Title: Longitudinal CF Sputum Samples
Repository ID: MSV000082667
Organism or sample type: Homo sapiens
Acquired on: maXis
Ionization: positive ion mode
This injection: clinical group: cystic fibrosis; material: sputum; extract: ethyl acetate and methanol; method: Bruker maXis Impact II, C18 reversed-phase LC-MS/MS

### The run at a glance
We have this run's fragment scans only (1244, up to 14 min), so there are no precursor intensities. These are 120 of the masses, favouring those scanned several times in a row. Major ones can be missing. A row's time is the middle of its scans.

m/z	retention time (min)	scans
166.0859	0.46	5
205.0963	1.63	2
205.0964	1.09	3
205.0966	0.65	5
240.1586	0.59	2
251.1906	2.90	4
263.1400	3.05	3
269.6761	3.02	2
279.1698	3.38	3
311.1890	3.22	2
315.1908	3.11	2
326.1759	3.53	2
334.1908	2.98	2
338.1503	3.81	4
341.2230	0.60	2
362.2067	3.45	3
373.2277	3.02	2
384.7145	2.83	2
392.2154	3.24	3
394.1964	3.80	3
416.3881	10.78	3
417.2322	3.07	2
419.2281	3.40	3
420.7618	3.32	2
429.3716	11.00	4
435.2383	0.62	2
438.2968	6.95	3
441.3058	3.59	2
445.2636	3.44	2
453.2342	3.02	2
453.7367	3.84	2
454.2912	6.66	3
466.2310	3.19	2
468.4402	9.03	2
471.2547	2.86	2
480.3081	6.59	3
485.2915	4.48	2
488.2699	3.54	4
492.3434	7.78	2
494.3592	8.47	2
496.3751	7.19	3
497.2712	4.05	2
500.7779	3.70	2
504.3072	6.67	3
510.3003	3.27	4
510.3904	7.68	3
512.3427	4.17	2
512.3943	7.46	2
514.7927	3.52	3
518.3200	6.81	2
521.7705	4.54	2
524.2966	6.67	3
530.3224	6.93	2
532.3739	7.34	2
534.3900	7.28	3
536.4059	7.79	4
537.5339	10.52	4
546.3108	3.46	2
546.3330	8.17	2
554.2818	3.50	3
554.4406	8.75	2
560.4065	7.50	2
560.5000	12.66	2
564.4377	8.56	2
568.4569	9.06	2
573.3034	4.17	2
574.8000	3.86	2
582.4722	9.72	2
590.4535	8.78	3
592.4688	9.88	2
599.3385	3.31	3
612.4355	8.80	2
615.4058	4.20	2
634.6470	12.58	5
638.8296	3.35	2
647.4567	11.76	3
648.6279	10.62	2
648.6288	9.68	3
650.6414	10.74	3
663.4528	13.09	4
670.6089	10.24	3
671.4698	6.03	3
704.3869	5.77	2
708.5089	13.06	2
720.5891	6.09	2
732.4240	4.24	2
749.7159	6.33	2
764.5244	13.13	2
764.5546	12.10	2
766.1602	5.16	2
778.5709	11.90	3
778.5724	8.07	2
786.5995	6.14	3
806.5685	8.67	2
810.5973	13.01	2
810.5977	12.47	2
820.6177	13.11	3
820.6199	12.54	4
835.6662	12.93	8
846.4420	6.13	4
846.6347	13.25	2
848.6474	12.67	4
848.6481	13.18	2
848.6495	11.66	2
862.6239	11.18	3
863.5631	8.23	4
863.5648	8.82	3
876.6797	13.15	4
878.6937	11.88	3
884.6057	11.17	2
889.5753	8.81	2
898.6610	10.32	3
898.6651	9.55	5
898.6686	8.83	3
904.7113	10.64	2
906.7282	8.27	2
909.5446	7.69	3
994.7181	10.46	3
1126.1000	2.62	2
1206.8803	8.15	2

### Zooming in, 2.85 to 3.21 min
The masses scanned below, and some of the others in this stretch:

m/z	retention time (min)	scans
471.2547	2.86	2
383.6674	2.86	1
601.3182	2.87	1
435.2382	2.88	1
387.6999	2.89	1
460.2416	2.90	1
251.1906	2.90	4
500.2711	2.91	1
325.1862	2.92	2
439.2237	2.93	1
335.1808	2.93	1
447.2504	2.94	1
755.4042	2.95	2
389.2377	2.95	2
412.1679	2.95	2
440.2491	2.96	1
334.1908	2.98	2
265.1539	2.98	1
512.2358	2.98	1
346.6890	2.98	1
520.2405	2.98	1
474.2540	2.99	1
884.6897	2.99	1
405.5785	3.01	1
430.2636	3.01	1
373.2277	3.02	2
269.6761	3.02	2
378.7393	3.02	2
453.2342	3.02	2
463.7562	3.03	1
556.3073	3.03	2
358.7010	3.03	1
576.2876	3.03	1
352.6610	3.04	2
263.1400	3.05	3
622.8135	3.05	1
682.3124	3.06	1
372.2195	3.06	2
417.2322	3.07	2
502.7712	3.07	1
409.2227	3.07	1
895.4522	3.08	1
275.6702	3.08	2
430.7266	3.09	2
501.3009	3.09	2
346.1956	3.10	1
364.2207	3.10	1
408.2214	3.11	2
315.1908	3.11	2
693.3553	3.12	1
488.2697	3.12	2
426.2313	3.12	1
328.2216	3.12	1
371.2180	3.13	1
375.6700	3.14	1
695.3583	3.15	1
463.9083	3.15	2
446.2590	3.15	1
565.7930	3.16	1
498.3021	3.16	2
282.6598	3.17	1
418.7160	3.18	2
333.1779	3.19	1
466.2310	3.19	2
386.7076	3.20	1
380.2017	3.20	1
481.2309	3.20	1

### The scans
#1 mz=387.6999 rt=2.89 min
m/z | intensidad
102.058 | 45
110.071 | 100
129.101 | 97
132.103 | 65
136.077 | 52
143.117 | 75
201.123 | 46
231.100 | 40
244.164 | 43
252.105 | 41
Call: Fragments with one fitting formula: 110.071 C5H8N3+. Possible markers: 110.071 (histidine immonium).

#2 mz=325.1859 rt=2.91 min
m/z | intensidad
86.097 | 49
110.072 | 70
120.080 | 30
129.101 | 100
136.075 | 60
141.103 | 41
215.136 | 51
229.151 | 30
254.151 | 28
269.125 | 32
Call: Fragments with one fitting formula: 141.103 C7H13N2O+, 120.080 C8H10N+. Possible markers: 120.080 (phenylalanine immonium). Tentative formulas, best first: C15H25N4O4+, score 0.14.

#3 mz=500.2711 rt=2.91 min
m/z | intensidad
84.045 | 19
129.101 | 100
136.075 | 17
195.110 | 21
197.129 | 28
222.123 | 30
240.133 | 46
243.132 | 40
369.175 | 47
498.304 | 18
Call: Tentative composition C22H38N5O8+.
Fragment ions:
369.175: C16H25N4O6+ (C6H13NO2 lost)
243.132: C9H17N5O3+•
240.133: C11H18N3O3+
222.123: C11H16N3O2+
197.129: C10H17N2O2+
136.075: C8H10NO+
129.101: C6H13N2O+
84.045: C4H6NO+

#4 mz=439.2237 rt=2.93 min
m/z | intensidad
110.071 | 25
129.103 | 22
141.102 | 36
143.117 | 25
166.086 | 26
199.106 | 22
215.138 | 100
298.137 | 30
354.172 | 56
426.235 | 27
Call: Fragments with one fitting formula: 143.117 C7H15N2O+, 141.102 C7H13N2O+, 110.071 C5H8N3+. Possible markers: 110.071 (histidine immonium).

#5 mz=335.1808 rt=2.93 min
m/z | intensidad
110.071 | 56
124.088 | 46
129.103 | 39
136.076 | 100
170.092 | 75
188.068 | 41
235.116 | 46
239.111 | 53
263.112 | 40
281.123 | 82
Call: Fragments with one fitting formula: 170.092 C7H12N3O2+, 129.103 C6H13N2O+, 110.071 C5H8N3+. Possible markers: 110.071 (histidine immonium).

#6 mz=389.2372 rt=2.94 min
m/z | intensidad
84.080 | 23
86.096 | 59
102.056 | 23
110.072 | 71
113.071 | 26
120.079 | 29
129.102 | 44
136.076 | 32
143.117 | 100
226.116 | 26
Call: Fragments with one fitting formula: 136.076 C8H10NO+, 129.102 C6H13N2O+, 86.096 C5H12N+. Possible markers: 136.076 (tyrosine immonium), 86.096 (leucine or isoleucine immonium).

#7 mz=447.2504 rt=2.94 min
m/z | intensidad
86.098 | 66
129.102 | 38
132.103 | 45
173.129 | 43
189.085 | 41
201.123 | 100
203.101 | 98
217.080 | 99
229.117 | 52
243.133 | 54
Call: Fragments with one fitting formula: 173.129 C8H17N2O2+, 129.102 C6H13N2O+.

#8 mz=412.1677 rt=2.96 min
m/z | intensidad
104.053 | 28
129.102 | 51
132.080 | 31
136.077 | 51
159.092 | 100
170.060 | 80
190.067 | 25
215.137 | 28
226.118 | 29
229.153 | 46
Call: Fragments with one fitting formula: 132.080 C9H10N+, 129.102 C6H13N2O+.

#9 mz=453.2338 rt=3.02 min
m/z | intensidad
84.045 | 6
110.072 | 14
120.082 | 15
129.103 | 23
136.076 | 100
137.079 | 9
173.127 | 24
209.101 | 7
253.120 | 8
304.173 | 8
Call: Tentative composition C21H33N4O7+. A better scan would help confirm this.
Fragment ions:
209.101: C8H17O6+
136.076: C8H10NO+
110.072: C5H8N3+
Candidates for C21H32N4O7 [M+H]+, with the chance of each:
CC(C)CC(NC(=O)C(N)CO)C(=O)NC(Cc1ccc(O)cc1)C(=O)NC(C)C(=O)O: 0.13
not listed: 0.87

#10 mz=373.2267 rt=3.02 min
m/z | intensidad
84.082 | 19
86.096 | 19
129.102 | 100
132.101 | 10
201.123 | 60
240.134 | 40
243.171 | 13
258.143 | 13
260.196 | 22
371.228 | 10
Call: Fragments with one fitting formula: 129.102 C6H13N2O+, 86.096 C5H12N+. Possible markers: 86.096 (leucine or isoleucine immonium).

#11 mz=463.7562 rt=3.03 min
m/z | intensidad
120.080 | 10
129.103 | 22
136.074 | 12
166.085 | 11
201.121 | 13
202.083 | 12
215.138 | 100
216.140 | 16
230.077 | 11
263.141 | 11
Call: Fragments with one fitting formula: 129.103 C6H13N2O+, 120.080 C8H10N+.

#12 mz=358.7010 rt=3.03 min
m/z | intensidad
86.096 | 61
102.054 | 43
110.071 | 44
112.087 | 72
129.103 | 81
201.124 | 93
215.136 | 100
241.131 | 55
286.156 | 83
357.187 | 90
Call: Fragments with one fitting formula: 110.071 C5H8N3+, 86.096 C5H12N+. Possible markers: 110.071 (histidine immonium), 86.096 (leucine or isoleucine immonium).

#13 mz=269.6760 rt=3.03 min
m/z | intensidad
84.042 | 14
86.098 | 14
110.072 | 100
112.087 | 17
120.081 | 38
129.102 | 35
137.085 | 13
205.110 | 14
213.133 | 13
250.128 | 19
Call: No confident match or formula.

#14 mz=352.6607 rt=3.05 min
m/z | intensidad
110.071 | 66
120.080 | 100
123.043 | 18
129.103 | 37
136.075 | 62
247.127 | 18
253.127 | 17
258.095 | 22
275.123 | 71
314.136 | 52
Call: Fragments with one fitting formula: 129.103 C6H13N2O+, 120.080 C8H10N+. Possible markers: 120.080 (phenylalanine immonium).

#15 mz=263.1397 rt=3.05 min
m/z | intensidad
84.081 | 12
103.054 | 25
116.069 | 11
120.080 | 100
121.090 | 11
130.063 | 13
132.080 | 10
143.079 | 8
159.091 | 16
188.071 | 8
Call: C14H19N2O3+; most likely C14H18N2O3 as [M+H]+. No structure assigned. Class: Carboxylic acids and derivatives. A better scan would help confirm this.
Fragment ions:
159.091: C10H11N2+ (C4H8O3 lost)
132.080: C9H10N+ (C5H9NO3 lost)
120.080: C8H10N+ (C6H9NO3 lost)
103.054: C8H7+ (C6H12N2O3 lost)
84.081: C5H10N+ (C9H9NO3 lost)

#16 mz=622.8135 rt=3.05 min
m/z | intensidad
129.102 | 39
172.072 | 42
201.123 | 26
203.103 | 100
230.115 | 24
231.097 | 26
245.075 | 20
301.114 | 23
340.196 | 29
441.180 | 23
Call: Not annotated.

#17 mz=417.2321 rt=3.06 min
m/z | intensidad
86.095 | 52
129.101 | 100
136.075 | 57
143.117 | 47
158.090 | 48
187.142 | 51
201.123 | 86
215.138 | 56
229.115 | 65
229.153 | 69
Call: No confident match or formula.

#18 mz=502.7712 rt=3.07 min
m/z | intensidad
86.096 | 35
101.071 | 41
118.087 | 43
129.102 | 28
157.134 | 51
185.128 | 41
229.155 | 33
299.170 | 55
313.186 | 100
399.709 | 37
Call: Fragments with one fitting formula: 157.134 C8H17N2O+, 101.071 C4H9N2O+, 86.096 C5H12N+. Possible markers: 86.096 (leucine or isoleucine immonium).

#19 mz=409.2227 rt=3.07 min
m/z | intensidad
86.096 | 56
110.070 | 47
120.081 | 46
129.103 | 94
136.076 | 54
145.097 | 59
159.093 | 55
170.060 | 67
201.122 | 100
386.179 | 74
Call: Fragments with one fitting formula: 145.097 C6H13N2O2+, 136.076 C8H10NO+, 129.103 C6H13N2O+, 120.081 C8H10N+, 86.096 C5H12N+. Possible markers: 136.076 (tyrosine immonium), 120.081 (phenylalanine immonium), 86.096 (leucine or isoleucine immonium).

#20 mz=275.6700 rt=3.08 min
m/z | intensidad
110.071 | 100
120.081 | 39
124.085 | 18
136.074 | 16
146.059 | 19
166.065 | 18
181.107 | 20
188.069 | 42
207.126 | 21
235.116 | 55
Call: No annotation.

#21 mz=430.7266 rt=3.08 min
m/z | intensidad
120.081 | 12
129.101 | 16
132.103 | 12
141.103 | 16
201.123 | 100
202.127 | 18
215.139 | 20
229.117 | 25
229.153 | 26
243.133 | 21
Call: No annotation.

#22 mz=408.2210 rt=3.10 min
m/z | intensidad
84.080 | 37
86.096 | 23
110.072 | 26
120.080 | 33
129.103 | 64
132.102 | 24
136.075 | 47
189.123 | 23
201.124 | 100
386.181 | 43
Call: Fragments with one fitting formula: 132.102 C6H14NO2+, 120.080 C8H10N+, 86.096 C5H12N+, 84.080 C5H10N+. Possible markers: 120.080 (phenylalanine immonium), 86.096 (leucine or isoleucine immonium), 84.080 (lysine or pipecolate immonium).

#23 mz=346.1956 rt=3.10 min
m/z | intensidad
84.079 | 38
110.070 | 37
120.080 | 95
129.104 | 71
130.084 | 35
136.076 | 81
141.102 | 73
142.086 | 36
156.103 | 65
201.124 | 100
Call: C15H28N3O6+; most likely C15H27N3O6 as [M+H]+. No structure assigned. A better scan would help confirm this.
Fragment ions:
201.124: C9H17N2O3+ (C6H11NO3 lost)
156.103: C8H14NO2+ (C7H14N2O4 lost)
142.086: C7H12NO2+
141.102: C7H13N2O+
136.076: C8H10NO+
120.080: C8H10N+
110.070: C5H8N3+

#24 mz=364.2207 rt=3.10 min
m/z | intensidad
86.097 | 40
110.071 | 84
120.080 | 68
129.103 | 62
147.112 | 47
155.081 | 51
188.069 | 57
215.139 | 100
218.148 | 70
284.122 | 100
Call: Tentative composition C19H30N3O4+. A better scan would help confirm this.

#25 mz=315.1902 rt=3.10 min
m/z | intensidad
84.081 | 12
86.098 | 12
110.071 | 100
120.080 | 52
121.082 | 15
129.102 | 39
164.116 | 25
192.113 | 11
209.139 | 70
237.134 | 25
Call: Tentative composition C15H27N2O5+. A better scan would help confirm this.

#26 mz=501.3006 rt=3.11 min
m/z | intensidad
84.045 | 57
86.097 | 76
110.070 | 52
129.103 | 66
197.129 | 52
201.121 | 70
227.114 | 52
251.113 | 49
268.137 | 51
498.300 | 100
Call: Fragments with one fitting formula: 110.070 C5H8N3+, 86.097 C5H12N+. Possible markers: 110.070 (histidine immonium).

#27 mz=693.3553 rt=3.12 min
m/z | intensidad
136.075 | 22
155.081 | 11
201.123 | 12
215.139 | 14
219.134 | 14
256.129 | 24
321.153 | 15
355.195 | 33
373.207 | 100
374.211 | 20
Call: Fragments with one fitting formula: 136.075 C8H10NO+. Possible markers: 136.075 (tyrosine immonium).

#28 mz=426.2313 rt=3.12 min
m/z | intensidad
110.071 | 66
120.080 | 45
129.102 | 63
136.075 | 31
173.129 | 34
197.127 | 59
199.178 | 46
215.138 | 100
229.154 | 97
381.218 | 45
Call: Fragments with one fitting formula: 136.075 C8H10NO+, 129.102 C6H13N2O+. Possible markers: 136.075 (tyrosine immonium).

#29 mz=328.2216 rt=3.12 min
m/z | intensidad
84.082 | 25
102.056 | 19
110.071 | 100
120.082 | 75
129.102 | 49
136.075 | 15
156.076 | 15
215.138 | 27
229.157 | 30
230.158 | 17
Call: [M+H]+ of C16H29N3O4; a weak lead is Ile-Pro-Val, CCC(C)C(N)C(=O)N1CCCC1C(=O)NC(C(=O)O)C(C)C or something close to it. A better scan would help confirm this.
Fragment ions:
229.157: C14H19N3+•
156.076: C6H10N3O2+ (C10H20O2 lost)
136.075: C8H10NO+ (C8H20N2O3 lost)
129.102: C6H13N2O+ (C10H17NO3 lost)
110.071: C5H8N3+
102.056: C4H8NO2+
Candidates for C16H29N3O4 [M+H]+, with the chance of each:
Ile-Pro-Val, CCC(C)C(N)C(=O)N1CCCC1C(=O)NC(C(=O)O)C(C)C: 0.22
Leu-Pro-Val, CC(C)CC(N)C(=O)N1CCCC1C(=O)NC(C(=O)O)C(C)C: 0.10
not listed: 0.68

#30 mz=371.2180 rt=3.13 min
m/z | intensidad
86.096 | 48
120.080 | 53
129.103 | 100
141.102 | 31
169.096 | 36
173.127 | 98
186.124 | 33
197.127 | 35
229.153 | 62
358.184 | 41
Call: Fragments with one fitting formula: 141.102 C7H13N2O+, 129.103 C6H13N2O+, 86.096 C5H12N+. Possible markers: 86.096 (leucine or isoleucine immonium).

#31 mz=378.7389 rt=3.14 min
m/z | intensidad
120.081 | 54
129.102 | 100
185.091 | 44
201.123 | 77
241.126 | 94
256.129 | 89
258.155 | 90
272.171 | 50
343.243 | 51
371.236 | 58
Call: Not annotated.

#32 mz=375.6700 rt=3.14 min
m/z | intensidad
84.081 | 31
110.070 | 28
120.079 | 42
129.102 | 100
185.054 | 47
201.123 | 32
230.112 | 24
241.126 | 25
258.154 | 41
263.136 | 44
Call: Fragments with one fitting formula: 129.102 C6H13N2O+, 84.081 C5H10N+. Possible markers: 84.081 (lysine or pipecolate immonium).

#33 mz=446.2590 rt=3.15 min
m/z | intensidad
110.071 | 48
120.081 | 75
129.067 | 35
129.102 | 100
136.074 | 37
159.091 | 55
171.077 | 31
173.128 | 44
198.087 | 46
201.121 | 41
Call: Fragments with one fitting formula: 173.128 C8H17N2O2+, 129.102 C6H13N2O+, 120.081 C8H10N+. Possible markers: 120.081 (phenylalanine immonium).

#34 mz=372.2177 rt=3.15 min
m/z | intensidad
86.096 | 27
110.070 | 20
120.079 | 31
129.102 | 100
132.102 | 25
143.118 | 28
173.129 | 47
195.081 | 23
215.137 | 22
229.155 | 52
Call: Fragments with one fitting formula: 143.118 C7H15N2O+, 132.102 C6H14NO2+, 129.102 C6H13N2O+, 86.096 C5H12N+. Possible markers: 86.096 (leucine or isoleucine immonium).

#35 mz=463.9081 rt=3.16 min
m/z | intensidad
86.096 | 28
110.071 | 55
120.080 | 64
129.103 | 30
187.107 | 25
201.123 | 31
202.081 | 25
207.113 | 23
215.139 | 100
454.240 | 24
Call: Fragments with one fitting formula: 120.080 C8H10N+, 110.071 C5H8N3+, 86.096 C5H12N+. Possible markers: 120.080 (phenylalanine immonium), 110.071 (histidine immonium).

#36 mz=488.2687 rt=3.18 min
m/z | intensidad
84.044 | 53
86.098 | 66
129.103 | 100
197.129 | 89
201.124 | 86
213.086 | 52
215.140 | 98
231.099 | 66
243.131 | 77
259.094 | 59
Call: Tentative composition C21H38N5O8+. A better scan would help confirm this.
Fragment ions:
259.094: C13H13N3O3+•
213.086: C9H13N2O4+
201.124: C9H17N2O3+
197.129: C10H17N2O2+
129.103: C6H13N2O+
84.044: C4H6NO+

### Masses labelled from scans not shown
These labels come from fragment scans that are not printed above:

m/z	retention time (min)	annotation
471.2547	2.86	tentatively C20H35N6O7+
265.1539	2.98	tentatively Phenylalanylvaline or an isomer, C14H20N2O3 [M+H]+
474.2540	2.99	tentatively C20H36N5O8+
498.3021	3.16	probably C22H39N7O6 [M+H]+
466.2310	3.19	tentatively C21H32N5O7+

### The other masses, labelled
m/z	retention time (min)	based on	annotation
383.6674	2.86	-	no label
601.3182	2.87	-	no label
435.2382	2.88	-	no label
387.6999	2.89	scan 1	no label
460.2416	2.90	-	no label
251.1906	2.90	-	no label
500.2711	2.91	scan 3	tentatively C22H38N5O8+
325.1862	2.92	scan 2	no label
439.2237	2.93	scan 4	no label
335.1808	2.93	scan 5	no label
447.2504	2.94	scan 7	no label
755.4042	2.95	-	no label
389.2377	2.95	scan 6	no label
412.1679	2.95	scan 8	no label
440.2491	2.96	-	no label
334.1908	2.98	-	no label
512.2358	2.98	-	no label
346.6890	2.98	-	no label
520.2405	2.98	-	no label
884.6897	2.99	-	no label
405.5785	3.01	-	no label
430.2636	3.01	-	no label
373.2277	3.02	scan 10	no label
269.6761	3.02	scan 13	no label
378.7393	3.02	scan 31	no label
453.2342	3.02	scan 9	tentatively C21H33N4O7+
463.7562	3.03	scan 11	no label
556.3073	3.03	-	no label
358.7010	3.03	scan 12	no label
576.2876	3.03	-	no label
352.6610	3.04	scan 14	no label
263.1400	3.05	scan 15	probably C14H18N2O3 [M+H]+
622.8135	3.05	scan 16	no label
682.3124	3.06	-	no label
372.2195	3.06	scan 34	no label
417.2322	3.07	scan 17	no label
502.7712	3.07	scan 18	no label
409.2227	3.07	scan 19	no label
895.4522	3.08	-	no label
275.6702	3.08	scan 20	no label
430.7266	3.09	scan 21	no label
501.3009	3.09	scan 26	no label
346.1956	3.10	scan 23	probably C15H27N3O6 [M+H]+
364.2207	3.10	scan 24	tentatively C19H30N3O4+
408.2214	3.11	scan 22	no label
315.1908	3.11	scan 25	tentatively C15H27N2O5+
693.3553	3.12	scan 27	no label
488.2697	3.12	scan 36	tentatively C21H38N5O8+
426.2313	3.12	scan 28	no label
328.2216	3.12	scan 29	tentatively Ile-Pro-Val or an isomer, C16H29N3O4 [M+H]+
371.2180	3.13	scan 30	no label
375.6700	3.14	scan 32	no label
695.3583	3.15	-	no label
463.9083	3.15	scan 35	no label
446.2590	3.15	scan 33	no label
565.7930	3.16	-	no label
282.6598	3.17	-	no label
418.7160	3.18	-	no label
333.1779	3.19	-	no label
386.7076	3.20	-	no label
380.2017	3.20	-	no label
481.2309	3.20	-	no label